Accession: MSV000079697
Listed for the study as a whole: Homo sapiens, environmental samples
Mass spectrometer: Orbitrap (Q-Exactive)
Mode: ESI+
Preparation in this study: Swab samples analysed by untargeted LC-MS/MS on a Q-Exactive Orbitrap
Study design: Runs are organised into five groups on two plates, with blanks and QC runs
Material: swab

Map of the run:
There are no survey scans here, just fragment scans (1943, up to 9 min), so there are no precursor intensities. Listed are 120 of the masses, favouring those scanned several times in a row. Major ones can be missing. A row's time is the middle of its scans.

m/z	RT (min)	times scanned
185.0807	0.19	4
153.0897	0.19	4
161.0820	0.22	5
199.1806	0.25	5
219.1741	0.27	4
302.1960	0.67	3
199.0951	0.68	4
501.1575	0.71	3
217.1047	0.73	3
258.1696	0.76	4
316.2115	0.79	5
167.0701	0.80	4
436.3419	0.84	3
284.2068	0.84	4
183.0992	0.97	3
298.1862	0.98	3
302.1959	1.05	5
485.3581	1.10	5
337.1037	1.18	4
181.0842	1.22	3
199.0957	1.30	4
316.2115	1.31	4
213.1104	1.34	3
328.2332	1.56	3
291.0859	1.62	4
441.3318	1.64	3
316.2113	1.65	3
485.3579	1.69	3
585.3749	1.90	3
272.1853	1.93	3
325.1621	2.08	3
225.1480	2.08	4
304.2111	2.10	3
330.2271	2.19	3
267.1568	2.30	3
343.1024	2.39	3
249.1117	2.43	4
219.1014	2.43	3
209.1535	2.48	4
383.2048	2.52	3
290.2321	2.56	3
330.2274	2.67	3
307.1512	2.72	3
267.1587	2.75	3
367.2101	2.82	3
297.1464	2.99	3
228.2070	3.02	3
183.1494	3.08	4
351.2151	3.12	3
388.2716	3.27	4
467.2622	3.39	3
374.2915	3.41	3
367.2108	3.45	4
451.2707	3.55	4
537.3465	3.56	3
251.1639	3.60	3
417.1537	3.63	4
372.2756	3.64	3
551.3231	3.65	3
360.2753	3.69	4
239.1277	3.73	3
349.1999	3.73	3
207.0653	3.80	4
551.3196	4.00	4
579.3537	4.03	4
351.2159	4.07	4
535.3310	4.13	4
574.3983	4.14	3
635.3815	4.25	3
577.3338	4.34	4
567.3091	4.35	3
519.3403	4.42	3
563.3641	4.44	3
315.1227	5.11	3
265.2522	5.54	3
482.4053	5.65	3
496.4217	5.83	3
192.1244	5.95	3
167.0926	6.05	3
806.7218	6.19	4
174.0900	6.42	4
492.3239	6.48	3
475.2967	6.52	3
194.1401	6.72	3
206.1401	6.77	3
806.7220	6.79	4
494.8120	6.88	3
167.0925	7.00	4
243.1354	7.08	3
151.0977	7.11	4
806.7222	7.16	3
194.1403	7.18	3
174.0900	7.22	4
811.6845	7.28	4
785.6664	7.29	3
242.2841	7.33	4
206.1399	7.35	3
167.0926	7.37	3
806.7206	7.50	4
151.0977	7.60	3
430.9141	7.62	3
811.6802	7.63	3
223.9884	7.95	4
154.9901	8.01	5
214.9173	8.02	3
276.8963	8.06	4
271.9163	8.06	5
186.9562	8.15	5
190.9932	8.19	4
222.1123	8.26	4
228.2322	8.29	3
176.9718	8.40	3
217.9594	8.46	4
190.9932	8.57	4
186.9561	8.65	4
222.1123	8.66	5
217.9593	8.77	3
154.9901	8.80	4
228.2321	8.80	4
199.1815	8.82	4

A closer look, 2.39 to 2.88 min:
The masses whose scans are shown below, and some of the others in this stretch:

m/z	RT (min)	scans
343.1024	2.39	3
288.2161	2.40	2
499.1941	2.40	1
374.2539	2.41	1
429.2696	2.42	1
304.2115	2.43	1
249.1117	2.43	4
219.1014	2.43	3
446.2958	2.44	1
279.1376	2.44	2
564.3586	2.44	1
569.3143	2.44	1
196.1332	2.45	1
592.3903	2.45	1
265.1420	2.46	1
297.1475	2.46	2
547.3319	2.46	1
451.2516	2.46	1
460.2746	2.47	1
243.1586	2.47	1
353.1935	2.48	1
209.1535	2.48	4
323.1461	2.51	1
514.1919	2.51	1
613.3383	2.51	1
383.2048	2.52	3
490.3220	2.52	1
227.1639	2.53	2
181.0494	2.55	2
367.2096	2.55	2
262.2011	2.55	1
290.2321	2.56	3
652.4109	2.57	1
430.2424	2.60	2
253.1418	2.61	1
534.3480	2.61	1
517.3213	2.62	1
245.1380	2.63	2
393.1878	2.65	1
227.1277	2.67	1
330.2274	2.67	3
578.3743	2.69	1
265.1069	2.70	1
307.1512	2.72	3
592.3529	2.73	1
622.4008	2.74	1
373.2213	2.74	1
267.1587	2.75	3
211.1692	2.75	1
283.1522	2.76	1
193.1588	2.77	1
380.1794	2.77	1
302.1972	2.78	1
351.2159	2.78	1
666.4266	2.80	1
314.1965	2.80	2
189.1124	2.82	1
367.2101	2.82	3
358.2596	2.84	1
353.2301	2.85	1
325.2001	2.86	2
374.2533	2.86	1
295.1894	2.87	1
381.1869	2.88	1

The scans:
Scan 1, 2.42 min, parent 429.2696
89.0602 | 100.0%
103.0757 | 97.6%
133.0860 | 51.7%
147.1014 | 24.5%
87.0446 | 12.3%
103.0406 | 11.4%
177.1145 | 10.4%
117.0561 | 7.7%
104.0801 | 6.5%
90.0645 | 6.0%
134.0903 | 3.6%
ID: [M+H]+ of C19H40O10, probably nonaethylene glycol monomethyl ether, COCCOCCOCCOCCOCCOCCOCCOCCOCCO. (p = 0.76). Likely class: Organooxygen compounds.
Possible structures for C19H40O10 [M+H]+ (probability):
- nonaethylene glycol monomethyl ether, COCCOCCOCCOCCOCCOCCOCCOCCOCCO, p=0.76
- none of these, p=0.24
Annotated peaks:
- 87.0446 C4H7O2+
- 89.0602 C4H9O2+
- 103.0757 C5H11O2+ from *CCOCCOC
- 133.0860 C6H13O3+
- 147.1014 C7H15O3+ from *CCOCCOCCOC

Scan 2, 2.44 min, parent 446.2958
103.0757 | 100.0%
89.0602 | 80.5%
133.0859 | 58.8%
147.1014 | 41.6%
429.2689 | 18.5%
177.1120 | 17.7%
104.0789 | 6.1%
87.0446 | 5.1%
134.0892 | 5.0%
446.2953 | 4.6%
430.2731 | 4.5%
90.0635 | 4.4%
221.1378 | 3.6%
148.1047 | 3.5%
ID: Comes out with scan 1, and the two masses fit one molecule, C19H40O10, as [M+H]+ there and [M+NH4]+ here. [M+NH4]+ of C19H40O10, probably nonaethylene glycol monomethyl ether, COCCOCCOCCOCCOCCOCCOCCOCCOCCO. (p = 0.73). Likely class: Organooxygen compounds.
Possible structures for C19H40O10 [M+NH4]+ (probability):
- nonaethylene glycol monomethyl ether, COCCOCCOCCOCCOCCOCCOCCOCCOCCO, p=0.73
- none of these, p=0.27
Annotated peaks:
- 87.0446 C4H7O2+
- 89.0602 C4H9O2+
- 103.0757 C5H11O2+ from *CCOCCOC
- 133.0859 C6H13O3+
- 147.1014 C7H15O3+ from *CCOCCOCCOC
- 177.1120 C8H17O4+
- 429.2689 C19H41O10+ (loss of NH3)
- 446.2953 C19H44NO10+ precursor

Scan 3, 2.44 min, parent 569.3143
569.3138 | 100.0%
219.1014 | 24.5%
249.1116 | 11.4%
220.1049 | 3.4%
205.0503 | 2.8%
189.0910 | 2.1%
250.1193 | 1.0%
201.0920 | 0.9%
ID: [M+Na]+ of C24H50O13, probably dodecaethylene glycol, OCCOCCOCCOCCOCCOCCOCCOCCOCCOCCOCCOCCO. (p = 0.78). Likely class: Organooxygen compounds. This ion alone may not settle the call.
Annotated peaks:
- 189.0910 C12H13O2+
- 205.0503 C11H9O4+
- 219.1014 C13H15O3+
- 249.1116 C14H17O4+
- 569.3138 C24H50NaO13+ precursor

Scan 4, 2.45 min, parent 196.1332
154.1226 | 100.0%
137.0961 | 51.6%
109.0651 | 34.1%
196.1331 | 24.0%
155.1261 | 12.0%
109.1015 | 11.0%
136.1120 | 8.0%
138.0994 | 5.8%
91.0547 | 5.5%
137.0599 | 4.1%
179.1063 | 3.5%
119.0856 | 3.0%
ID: The ion is C11H18NO2+. (p = 1.00).
Annotated peaks:
- 91.0547 C7H7+
- 109.0651 C7H9O+ (loss of C4H9NO)
- 109.1015 C8H13+ (loss of C3H5NO2)
- 136.1120 C9H14N+ (loss of C2H4O2)
- 137.0599 C8H9O2+ (loss of C3H9N)
- 137.0961 C9H13O+ (loss of C2H5NO)
- 154.1226 C9H16NO+ (loss of C2H2O)
- 196.1331 C11H18NO2+ precursor

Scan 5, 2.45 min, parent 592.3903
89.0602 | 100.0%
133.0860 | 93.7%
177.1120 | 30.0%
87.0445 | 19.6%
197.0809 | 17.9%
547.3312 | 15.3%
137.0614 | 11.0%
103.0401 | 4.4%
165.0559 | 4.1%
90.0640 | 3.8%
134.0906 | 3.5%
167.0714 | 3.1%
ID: C26H58NO13+; most likely C26H54O13 as [M+NH4]+. No structure assigned. (p = 0.76).
Possible structures for C26H54O13 [M+NH4]+ (probability):
- CCOCCOCCOCCOCCOCCOCCOCCOCCOCCOCCOCCOCCO, p=0.43
- OCCOCCOCCOCCOCCOCCCCOCCOCCOCCOCCOCCOCCO, p=0.05
- none of these, p=0.52
Annotated peaks:
- 87.0445 C4H7O2+
- 89.0602 C4H9O2+
- 103.0401 C4H7O3+
- 133.0860 C6H13O3+
- 165.0559 C9H9O3+
- 177.1120 C8H17O4+
- 197.0809 C10H13O4+
- 547.3312 C24H51O13+ (loss of C2H7N)

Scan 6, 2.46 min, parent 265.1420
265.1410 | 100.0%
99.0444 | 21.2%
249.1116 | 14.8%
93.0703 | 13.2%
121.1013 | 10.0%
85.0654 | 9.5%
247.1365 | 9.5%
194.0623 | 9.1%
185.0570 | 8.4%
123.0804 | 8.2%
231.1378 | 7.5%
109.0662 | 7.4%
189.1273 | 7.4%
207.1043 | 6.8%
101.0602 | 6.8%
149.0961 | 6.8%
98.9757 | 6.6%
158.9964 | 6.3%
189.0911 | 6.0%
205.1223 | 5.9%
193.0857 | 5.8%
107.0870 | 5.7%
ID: Precursor loses C2H4O2 to 205.1223. Small ions: 121.1013 C9H13+, 101.0602 C5H9O2+, 99.0444 C5H7O2+, 93.0703 C7H9+, 85.0654 C5H9O+.

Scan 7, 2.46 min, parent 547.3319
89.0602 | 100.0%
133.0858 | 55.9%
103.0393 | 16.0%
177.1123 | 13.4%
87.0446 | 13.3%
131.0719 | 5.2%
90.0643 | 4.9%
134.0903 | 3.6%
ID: Appears at about the same time as scan 3, and the two masses fit one molecule, C24H50O13, as [M+Na]+ there and [M+H]+ here. [M+H]+ of C24H50O13, probably dodecaethylene glycol, OCCOCCOCCOCCOCCOCCOCCOCCOCCOCCOCCOCCO. (p = 0.82). Likely class: Organooxygen compounds.
Possible structures for C24H50O13 [M+H]+ (probability):
- dodecaethylene glycol, OCCOCCOCCOCCOCCOCCOCCOCCOCCOCCOCCOCCO, p=0.82
- none of these, p=0.18
Annotated peaks:
- 87.0446 C4H7O2+
- 89.0602 C4H9O2+ from *CCOCCO
- 103.0393 C4H7O3+
- 133.0858 C6H13O3+ from *CCOCCOCCO
- 177.1123 C8H17O4+ from *CCOCCOCCOCCO

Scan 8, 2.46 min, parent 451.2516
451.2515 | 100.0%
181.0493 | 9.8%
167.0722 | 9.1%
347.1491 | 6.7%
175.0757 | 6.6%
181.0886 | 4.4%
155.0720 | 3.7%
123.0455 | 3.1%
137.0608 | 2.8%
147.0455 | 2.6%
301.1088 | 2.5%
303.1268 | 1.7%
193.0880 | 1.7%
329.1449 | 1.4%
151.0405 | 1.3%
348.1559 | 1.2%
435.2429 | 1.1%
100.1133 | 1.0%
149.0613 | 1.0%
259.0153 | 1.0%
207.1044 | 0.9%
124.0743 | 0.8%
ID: Elutes with scan 1, and together they fit one molecule, C19H40O10, as [M+H]+ there and [M+Na]+ here. That would make the ion C19H40NaO10+.

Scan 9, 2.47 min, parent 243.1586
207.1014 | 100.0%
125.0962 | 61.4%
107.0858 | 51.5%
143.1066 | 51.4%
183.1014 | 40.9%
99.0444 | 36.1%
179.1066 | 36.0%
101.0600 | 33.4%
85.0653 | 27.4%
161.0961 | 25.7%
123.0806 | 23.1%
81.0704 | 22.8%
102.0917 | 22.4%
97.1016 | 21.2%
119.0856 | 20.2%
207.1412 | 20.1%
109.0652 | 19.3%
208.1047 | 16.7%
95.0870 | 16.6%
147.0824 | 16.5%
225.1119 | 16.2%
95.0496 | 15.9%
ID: C13H23O4+; most likely C13H22O4 as [M+H]+. No structure assigned. (p = 0.90).
Annotated peaks:
- 81.0704 C6H9+
- 85.0653 C5H9O+
- 95.0496 C6H7O+
- 97.1016 C7H13+
- 99.0444 C5H7O2+
- 101.0600 C5H9O2+
- 107.0858 C8H11+
- 109.0652 C7H9O+
- 119.0856 C9H11+
- 123.0806 C8H11O+
- 125.0962 C8H13O+
- 143.1066 C8H15O2+
- 161.0961 C11H13O+
- 179.1066 C11H15O2+
- 183.1014 C10H15O3+ (loss of C3H8O)

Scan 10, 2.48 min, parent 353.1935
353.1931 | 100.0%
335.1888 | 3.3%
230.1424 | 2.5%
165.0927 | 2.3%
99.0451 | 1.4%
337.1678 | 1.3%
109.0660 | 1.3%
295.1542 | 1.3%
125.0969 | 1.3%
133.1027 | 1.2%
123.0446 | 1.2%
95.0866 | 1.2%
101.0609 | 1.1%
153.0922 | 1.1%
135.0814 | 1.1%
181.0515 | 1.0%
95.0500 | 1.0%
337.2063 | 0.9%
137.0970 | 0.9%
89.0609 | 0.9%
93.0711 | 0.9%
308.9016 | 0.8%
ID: Ion formula probably C17H30NaO6+. This ion alone may not settle the call.

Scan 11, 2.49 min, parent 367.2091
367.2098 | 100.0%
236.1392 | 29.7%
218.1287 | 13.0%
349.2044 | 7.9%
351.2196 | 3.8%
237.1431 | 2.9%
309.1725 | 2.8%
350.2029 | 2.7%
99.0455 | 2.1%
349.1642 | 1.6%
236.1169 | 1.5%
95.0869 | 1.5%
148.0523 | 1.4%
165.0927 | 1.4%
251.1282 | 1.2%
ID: Ion formula probably C18H32NaO6+. This scan alone may not settle the call. (p = 0.75)

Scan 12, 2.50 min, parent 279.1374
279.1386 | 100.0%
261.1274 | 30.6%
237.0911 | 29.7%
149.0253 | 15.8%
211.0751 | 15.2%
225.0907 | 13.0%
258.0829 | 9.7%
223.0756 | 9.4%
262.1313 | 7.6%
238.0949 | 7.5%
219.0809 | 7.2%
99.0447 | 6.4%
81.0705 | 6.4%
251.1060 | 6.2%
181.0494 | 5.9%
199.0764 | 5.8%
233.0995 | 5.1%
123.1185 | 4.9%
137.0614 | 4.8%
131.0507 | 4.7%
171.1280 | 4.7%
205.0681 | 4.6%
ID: C19H19O2+; most likely C19H18O2 as [M+H]+. No structure assigned.

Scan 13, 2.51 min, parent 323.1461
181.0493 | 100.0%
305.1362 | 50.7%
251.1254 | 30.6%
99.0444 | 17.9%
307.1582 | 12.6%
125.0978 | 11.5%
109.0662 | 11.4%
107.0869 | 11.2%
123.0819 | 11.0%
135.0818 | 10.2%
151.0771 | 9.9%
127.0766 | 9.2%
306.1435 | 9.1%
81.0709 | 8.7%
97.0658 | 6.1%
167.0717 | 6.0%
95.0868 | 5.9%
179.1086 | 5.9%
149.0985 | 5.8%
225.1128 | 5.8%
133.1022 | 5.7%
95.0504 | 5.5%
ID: Precursor loses H2O to 305.1362. Small ions: 133.1022 C10H13+, 99.0444 C5H7O2+.

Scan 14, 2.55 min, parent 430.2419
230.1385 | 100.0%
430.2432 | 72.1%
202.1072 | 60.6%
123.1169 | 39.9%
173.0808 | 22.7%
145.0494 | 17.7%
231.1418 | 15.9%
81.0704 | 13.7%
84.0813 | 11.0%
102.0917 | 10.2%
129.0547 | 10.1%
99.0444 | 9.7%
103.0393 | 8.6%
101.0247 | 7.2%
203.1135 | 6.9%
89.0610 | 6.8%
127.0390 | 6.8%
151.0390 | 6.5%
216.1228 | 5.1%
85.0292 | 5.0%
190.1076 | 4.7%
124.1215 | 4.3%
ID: C21H36NO8+; most likely C21H35NO8 as [M+H]+. No structure assigned. (p = 0.91).
Possible structures for C21H35NO8 [M+H]+ (probability):
- CCOC(=O)CCC(=O)OCCN1C(C)(C)CC(OC(=O)CCC(=O)O)CC1(C)C (in silico), p=0.20
- none of these, p=0.80
Annotated peaks:
- 81.0704 C6H9+
- 84.0813 C5H10N+
- 85.0292 C4H5O2+
- 99.0444 C5H7O2+
- 102.0917 C5H12NO+
- 103.0393 C4H7O3+
- 123.1169 C9H15+
- 127.0390 C6H7O3+
- 129.0547 C6H9O3+
- 145.0494 C6H9O4+
- 151.0390 C8H7O3+
- 173.0808 C8H13O4+
- 190.1076 C8H16NO4+
- 202.1072 C9H16NO4+
- 216.1228 C10H18NO4+
- 230.1385 C11H20NO4+
- 430.2432 C21H36NO8+ precursor

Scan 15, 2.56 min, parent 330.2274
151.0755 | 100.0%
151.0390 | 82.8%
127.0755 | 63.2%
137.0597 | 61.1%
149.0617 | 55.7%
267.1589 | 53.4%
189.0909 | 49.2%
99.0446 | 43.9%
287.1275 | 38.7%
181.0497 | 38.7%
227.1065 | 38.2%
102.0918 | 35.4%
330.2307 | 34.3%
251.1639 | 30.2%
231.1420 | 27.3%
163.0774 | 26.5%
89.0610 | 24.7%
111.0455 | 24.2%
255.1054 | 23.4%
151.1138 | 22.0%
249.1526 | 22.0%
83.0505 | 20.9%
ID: Ion formula probably C17H32NO5+.

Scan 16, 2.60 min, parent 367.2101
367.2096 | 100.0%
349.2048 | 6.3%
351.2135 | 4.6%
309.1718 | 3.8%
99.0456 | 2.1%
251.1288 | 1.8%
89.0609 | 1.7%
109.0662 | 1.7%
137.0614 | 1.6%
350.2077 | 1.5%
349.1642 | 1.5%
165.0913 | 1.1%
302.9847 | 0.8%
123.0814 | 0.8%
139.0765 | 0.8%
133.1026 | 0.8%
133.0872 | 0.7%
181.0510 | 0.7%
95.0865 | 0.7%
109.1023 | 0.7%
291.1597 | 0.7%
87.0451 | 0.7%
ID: Small ions: 123.0814 C8H11O+, 95.0865 C7H11+.

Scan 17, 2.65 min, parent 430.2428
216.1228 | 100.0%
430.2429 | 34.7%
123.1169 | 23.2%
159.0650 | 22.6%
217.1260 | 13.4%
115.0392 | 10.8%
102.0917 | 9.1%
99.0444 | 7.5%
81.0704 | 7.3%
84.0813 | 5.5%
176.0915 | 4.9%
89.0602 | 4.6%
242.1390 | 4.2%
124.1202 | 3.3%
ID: [M+H]+ of C21H35NO8, probably COC(=O)CCC(=O)OCCN1C(C)(C)CC(OC(=O)CCC(=O)OC)CC1(C)C. (p = 0.78). Likely class: Carboxylic acids and derivatives.
Possible structures for C21H35NO8 [M+H]+ (probability):
- COC(=O)CCC(=O)OCCN1C(C)(C)CC(OC(=O)CCC(=O)OC)CC1(C)C, p=0.78
- none of these, p=0.22
Annotated peaks:
- 81.0704 C6H9+
- 84.0813 C5H10N+ tetrahydropyridinium (piperidine type)
- 89.0602 C4H9O2+ from *CCC(=O)OC
- 99.0444 C5H7O2+
- 102.0917 C5H12NO+
- 115.0392 C5H7O3+ from *C(=O)CCC(=O)OC
- 123.1169 C9H15+
- 159.0650 C7H11O4+ from *CCOC(=O)CCC(=O)OC
- 176.0915 C7H14NO4+
- 216.1228 C10H18NO4+
- 242.1390 C12H20NO4+
- 430.2429 C21H36NO8+ precursor

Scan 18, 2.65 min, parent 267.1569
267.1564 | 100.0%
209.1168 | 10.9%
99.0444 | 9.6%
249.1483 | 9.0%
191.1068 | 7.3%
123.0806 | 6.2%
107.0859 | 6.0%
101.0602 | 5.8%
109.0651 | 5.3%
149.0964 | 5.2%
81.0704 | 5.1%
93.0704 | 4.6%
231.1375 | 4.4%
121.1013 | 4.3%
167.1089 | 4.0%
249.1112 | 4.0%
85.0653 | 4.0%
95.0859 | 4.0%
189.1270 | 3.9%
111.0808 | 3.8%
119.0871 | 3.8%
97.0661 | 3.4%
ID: Ion formula probably C13H24NaO4+. This ion alone may not settle the call.

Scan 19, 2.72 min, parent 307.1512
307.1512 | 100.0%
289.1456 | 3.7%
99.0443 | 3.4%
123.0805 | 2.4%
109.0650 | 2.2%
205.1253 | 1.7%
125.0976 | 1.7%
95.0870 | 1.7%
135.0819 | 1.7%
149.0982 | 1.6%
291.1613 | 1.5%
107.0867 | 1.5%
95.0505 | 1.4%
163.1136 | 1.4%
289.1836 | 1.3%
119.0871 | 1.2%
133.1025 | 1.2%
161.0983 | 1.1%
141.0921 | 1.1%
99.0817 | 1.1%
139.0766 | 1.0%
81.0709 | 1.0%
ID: The ion is C15H24NaO5+. This scan alone may not settle the call.

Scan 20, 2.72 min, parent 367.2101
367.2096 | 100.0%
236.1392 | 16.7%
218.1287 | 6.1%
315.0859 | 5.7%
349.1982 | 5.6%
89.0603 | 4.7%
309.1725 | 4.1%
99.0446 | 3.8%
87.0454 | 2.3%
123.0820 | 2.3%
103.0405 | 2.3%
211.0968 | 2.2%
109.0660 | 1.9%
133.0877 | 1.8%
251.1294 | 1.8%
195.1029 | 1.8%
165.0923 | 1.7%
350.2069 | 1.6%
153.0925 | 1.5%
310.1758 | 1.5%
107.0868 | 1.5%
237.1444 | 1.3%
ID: [M+Na]+ of C18H32O6; a weak lead is delta14-9-PhytoF, CCC(O)C=CC(O)C1CC(O)C(CCCCCCCC(=O)O)O1 or something close to it. (p = 0.53).
Possible structures for C18H32O6 [M+Na]+ (probability):
- delta14-9-PhytoF, CCC(O)C=CC(O)C1CC(O)C(CCCCCCCC(=O)O)O1, p=0.13
- delta10-13-PhytoF, CCC1OC(C(O)C=CC(O)CCCCCCCC(=O)O)CC1O, p=0.06
- delta14-10-PhytoF, CCC(O)C=CC1OC(C(O)CCCCCCCC(=O)O)CC1O, p=0.06
- FA 18:2+4O, CCC(O)C1CC(O)C(C=CC(O)CCCCCCCC(=O)O)O1, p=0.06
- CCC(O)C1CC(O)C(CC=CCC(O)CCCCCC(=O)O)O1, p=0.05
- none of these, p=0.64
Annotated peaks:
- 89.0603 C4H9O2+
- 99.0446 C5H7O2+
- 165.0923 C10H13O2+
- 195.1029 C11H15O3+
- 211.0968 C11H15O4+
- 349.1982 C18H30NaO5+ (loss of H2O)
- 367.2096 C18H32NaO6+ precursor

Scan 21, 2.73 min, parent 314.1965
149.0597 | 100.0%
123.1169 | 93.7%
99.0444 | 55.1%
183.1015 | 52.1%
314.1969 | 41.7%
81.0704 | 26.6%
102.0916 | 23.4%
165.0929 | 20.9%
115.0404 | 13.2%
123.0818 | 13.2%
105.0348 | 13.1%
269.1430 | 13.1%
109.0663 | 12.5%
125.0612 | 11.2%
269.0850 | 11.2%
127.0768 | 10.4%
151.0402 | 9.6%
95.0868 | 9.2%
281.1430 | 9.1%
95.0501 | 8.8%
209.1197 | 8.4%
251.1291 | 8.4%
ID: Ion formula probably C16H28NO5+. (p = 0.81).
Annotated peaks:
- 81.0704 C6H9+
- 95.0501 C6H7O+
- 99.0444 C5H7O2+
- 102.0916 C5H12NO+
- 123.1169 C9H15+
- 149.0597 C9H9O2+
- 151.0402 C8H7O3+
- 183.1015 C10H15O3+
- 251.1291 C14H19O4+
- 314.1969 C16H28NO5+ precursor

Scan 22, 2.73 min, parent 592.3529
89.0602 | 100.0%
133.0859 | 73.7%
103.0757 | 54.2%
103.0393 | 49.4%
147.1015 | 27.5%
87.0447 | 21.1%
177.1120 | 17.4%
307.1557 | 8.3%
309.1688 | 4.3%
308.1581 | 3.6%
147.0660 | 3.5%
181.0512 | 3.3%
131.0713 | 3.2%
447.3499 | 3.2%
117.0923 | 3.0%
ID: C25H54NO14+; most likely C25H50O14 as [M+NH4]+. No structure assigned. (p = 0.98). Likely class: Carboxylic acids and derivatives.
Possible structures for C25H50O14 [M+NH4]+ (probability):
- COC(=O)COCCOCCOCCOCCOCCOCCOCCOCCOCCOCCOCCO, p=0.18
- none of these, p=0.82
Annotated peaks:
- 87.0447 C4H7O2+
- 89.0602 C4H9O2+
- 103.0393 C4H7O3+
- 103.0757 C5H11O2+
- 133.0859 C6H13O3+
- 147.1015 C7H15O3+
- 177.1120 C8H17O4+
- 307.1557 C17H23O5+

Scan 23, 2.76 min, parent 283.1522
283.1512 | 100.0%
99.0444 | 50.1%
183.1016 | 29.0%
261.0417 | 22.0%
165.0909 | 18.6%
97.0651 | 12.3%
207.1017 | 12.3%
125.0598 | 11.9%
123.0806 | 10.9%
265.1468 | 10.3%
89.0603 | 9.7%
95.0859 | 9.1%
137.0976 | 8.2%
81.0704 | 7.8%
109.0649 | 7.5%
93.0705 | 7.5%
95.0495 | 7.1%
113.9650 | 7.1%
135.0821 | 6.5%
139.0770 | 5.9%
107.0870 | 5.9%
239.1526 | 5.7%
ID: Small ions: 125.0598 C7H9O2+, 123.0806 C8H11O+, 109.0649 C7H9O+, 99.0444 C5H7O2+, 97.0651 C6H9O+, 95.0859 C7H11+, 93.0705 C7H9+, 89.0603 C4H9O2+, 81.0704 C6H9+.

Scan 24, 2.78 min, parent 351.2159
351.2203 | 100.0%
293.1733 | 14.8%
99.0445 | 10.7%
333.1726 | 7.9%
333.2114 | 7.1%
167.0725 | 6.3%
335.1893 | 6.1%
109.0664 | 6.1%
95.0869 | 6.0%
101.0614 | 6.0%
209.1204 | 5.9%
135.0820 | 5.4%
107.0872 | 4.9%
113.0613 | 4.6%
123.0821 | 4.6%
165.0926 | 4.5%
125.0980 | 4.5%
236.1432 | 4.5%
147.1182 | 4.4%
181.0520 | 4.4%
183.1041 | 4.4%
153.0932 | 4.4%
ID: Small ions: 99.0445 C5H7O2+.

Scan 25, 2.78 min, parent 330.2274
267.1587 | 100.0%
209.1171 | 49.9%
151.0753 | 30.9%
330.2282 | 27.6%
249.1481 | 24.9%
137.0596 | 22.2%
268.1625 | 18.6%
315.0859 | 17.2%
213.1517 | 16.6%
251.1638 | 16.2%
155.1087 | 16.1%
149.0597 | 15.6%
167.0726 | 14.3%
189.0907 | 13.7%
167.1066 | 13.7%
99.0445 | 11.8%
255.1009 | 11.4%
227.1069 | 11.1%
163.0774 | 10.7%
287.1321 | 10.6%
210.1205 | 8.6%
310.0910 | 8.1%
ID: [M+NH4]+ of C17H28O5; best candidate, uncertain: Arteether, CCOC1OC2OC3(C)CCC4C(C)CCC(C1C)C24OO3. (p = 0.58). Likely class: Prenol lipids.
Possible structures for C17H28O5 [M+NH4]+ (probability):
- Arteether, CCOC1OC2OC3(C)CCC4C(C)CCC(C1C)C24OO3, p=0.58
- CCOC1OC(C(=O)O)=CC(C2CCCCC2)C1CCCO, p=0.10
- none of these, p=0.32
Annotated peaks:
- 99.0445 C5H7O2+
- 137.0596 C8H9O2+
- 149.0597 C9H9O2+
- 151.0753 C9H11O2+
- 167.1066 C10H15O2+
- 213.1517 C15H19N+•
- 249.1481 C15H21O3+
- 251.1638 C15H23O3+
- 267.1587 C15H23O4+
- 330.2282 C17H32NO5+ precursor

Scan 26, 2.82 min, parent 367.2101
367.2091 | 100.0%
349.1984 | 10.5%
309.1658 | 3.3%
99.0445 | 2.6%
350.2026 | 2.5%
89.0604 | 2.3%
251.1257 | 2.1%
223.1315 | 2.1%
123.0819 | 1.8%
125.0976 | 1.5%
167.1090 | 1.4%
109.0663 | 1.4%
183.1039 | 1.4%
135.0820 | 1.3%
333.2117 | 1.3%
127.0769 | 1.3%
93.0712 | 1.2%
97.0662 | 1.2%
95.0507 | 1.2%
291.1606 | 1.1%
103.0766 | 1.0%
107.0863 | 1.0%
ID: Small ions: 107.0863 C8H11+, 99.0445 C5H7O2+, 89.0604 C4H9O2+.

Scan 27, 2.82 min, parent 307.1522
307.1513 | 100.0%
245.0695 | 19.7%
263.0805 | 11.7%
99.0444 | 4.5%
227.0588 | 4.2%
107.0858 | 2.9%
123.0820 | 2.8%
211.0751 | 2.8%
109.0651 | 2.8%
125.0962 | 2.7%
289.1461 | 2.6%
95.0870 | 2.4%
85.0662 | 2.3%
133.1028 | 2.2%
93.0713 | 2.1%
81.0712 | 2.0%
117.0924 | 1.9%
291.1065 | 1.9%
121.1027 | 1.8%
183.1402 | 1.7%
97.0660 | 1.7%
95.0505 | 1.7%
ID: The ion is C15H24NaO5+. This scan alone may not settle the call.

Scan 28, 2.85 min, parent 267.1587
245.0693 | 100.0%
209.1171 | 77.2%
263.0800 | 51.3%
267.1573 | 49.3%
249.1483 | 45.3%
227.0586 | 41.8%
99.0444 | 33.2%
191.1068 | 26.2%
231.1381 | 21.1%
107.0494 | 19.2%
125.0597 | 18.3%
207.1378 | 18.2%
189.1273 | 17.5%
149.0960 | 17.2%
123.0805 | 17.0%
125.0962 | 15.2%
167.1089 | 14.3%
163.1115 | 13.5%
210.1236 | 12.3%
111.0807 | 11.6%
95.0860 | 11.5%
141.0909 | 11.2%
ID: The ion is C15H23O4+. (p = 0.99).
Annotated peaks:
- 95.0860 C7H11+
- 99.0444 C5H7O2+
- 107.0494 C7H7O+
- 111.0807 C7H11O+
- 123.0805 C8H11O+
- 125.0597 C7H9O2+
- 125.0962 C8H13O+
- 141.0909 C8H13O2+
- 149.0960 C10H13O+
- 163.1115 C11H15O+
- 189.1273 C13H17O+ (loss of C2H6O3)
- 191.1068 C12H15O2+ (loss of C3H8O2)
- 207.1378 C13H19O2+ (loss of C2H4O2)
- 209.1171 C12H17O3+ (loss of C3H6O)
- 231.1381 C15H19O2+ (loss of 2 H2O)
- 249.1483 C15H21O3+ (loss of H2O)
- 267.1573 C15H23O4+ precursor

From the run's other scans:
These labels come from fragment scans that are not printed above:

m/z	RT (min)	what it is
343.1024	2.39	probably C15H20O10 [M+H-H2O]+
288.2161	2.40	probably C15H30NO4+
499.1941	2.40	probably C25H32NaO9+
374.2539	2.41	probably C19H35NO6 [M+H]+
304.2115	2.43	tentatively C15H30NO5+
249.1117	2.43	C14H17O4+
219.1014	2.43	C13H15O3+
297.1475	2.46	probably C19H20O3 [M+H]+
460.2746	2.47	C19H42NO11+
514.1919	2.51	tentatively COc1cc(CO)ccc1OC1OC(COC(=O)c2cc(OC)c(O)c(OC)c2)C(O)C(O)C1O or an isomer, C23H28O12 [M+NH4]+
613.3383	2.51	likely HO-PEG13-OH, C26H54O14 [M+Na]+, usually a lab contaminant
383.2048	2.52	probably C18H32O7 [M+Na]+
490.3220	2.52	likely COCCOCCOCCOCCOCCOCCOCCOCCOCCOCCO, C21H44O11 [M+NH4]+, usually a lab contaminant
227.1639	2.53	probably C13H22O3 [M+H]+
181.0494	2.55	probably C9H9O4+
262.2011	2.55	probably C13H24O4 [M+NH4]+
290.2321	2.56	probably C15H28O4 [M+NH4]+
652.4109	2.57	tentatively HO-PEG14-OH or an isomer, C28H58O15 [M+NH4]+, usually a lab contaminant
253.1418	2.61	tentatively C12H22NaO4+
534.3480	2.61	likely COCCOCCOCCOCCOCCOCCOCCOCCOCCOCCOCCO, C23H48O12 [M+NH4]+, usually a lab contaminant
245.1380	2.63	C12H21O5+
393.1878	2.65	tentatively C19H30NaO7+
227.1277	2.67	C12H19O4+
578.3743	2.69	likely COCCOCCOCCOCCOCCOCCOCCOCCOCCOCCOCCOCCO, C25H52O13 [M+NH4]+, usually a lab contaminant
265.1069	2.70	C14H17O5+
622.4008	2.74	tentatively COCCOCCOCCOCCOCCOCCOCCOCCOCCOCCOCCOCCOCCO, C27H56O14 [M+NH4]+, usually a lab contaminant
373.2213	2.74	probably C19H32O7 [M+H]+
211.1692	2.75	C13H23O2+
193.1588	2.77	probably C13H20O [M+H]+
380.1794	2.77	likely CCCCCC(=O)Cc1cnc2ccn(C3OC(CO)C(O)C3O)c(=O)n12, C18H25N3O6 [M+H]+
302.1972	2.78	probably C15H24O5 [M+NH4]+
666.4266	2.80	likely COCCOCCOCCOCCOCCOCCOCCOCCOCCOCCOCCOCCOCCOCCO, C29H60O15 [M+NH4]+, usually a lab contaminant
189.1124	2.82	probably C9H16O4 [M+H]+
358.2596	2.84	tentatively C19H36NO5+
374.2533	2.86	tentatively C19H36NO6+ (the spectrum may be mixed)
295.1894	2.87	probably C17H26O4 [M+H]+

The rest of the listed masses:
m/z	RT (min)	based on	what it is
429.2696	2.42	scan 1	likely nonaethylene glycol monomethyl ether, C19H40O10 [M+H]+, usually a lab contaminant
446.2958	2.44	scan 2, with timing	probably [M+NH4]+ of the molecule that gives 429.2696 (likely nonaethylene glycol monomethyl ether), usually a lab contaminant
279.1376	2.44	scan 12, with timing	probably [M+H-H2O]+ of the molecule that gives 297.1475 (C19H20O3)
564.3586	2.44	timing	probably [M+NH4]+ of the molecule that gives 547.3319 (likely dodecaethylene glycol), usually a lab contaminant
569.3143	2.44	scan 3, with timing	probably [M+Na]+ of the molecule that gives 547.3319 (likely dodecaethylene glycol), usually a lab contaminant
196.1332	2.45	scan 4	C11H18NO2+
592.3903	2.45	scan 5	probably C26H54O13 [M+NH4]+, in a PEG-type series, so probably a contaminant
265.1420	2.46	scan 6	unassigned
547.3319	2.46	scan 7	likely dodecaethylene glycol, C24H50O13 [M+H]+, usually a lab contaminant
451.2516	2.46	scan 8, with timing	probably [M+Na]+ of the molecule that gives 429.2696 (likely nonaethylene glycol monomethyl ether), usually a lab contaminant
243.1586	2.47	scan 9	probably C13H22O4 [M+H]+
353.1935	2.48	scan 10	tentatively C17H30NaO6+
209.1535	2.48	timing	probably [M+H-H2O]+ of the molecule that gives 227.1639 (C13H22O3)
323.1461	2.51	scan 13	unassigned
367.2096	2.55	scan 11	tentatively C18H32NaO6+
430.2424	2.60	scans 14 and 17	likely COC(=O)CCC(=O)OCCN1C(C)(C)CC(OC(=O)CCC(=O)OC)CC1(C)C, C21H35NO8 [M+H]+, usually a lab contaminant
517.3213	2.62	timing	probably [M+H]+ of the molecule that gives 534.3480 (likely COCCOCCOCCOCCOCCOCCOCCOCCOCCOCCOCCO), usually a lab contaminant
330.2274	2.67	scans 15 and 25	tentatively Arteether, C17H28O5 [M+NH4]+
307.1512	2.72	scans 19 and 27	probably C15H24NaO5+
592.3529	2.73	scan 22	probably C25H50O14 [M+NH4]+
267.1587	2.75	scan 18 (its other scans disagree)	tentatively C13H24NaO4+
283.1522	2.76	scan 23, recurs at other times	unassigned (perhaps background, or a peak's tail)
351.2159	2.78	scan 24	unassigned
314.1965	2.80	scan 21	tentatively C16H28NO5+
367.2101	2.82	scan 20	tentatively delta14-9-PhytoF or an isomer, C18H32O6 [M+Na]+
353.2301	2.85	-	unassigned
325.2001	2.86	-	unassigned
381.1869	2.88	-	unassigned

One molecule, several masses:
- At 2.42 min, 3 masses probably come from one molecule, likely nonaethylene glycol monomethyl ether (C19H40O10), usually a lab contaminant: 429.2696 [M+H]+, 451.2516 [M+Na]+ and 446.2958 [M+NH4]+.
- At 2.46 min, 2 masses probably come from one molecule, C19H20O3: 297.1475 [M+H]+ and 279.1376 [M+H-H2O]+.
- At 2.46 min, 3 masses probably come from one molecule, likely dodecaethylene glycol (C24H50O13), usually a lab contaminant: 547.3319 [M+H]+, 569.3143 [M+Na]+ and 564.3586 [M+NH4]+.
- At 2.53 min, 2 masses probably come from one molecule, C13H22O3: 227.1639 [M+H]+ and 209.1535 [M+H-H2O]+.
- At 2.61 min, 2 masses probably come from one molecule, likely COCCOCCOCCOCCOCCOCCOCCOCCOCCOCCOCCO (C23H48O12), usually a lab contaminant: 534.3480 [M+NH4]+ and 517.3213 [M+H]+.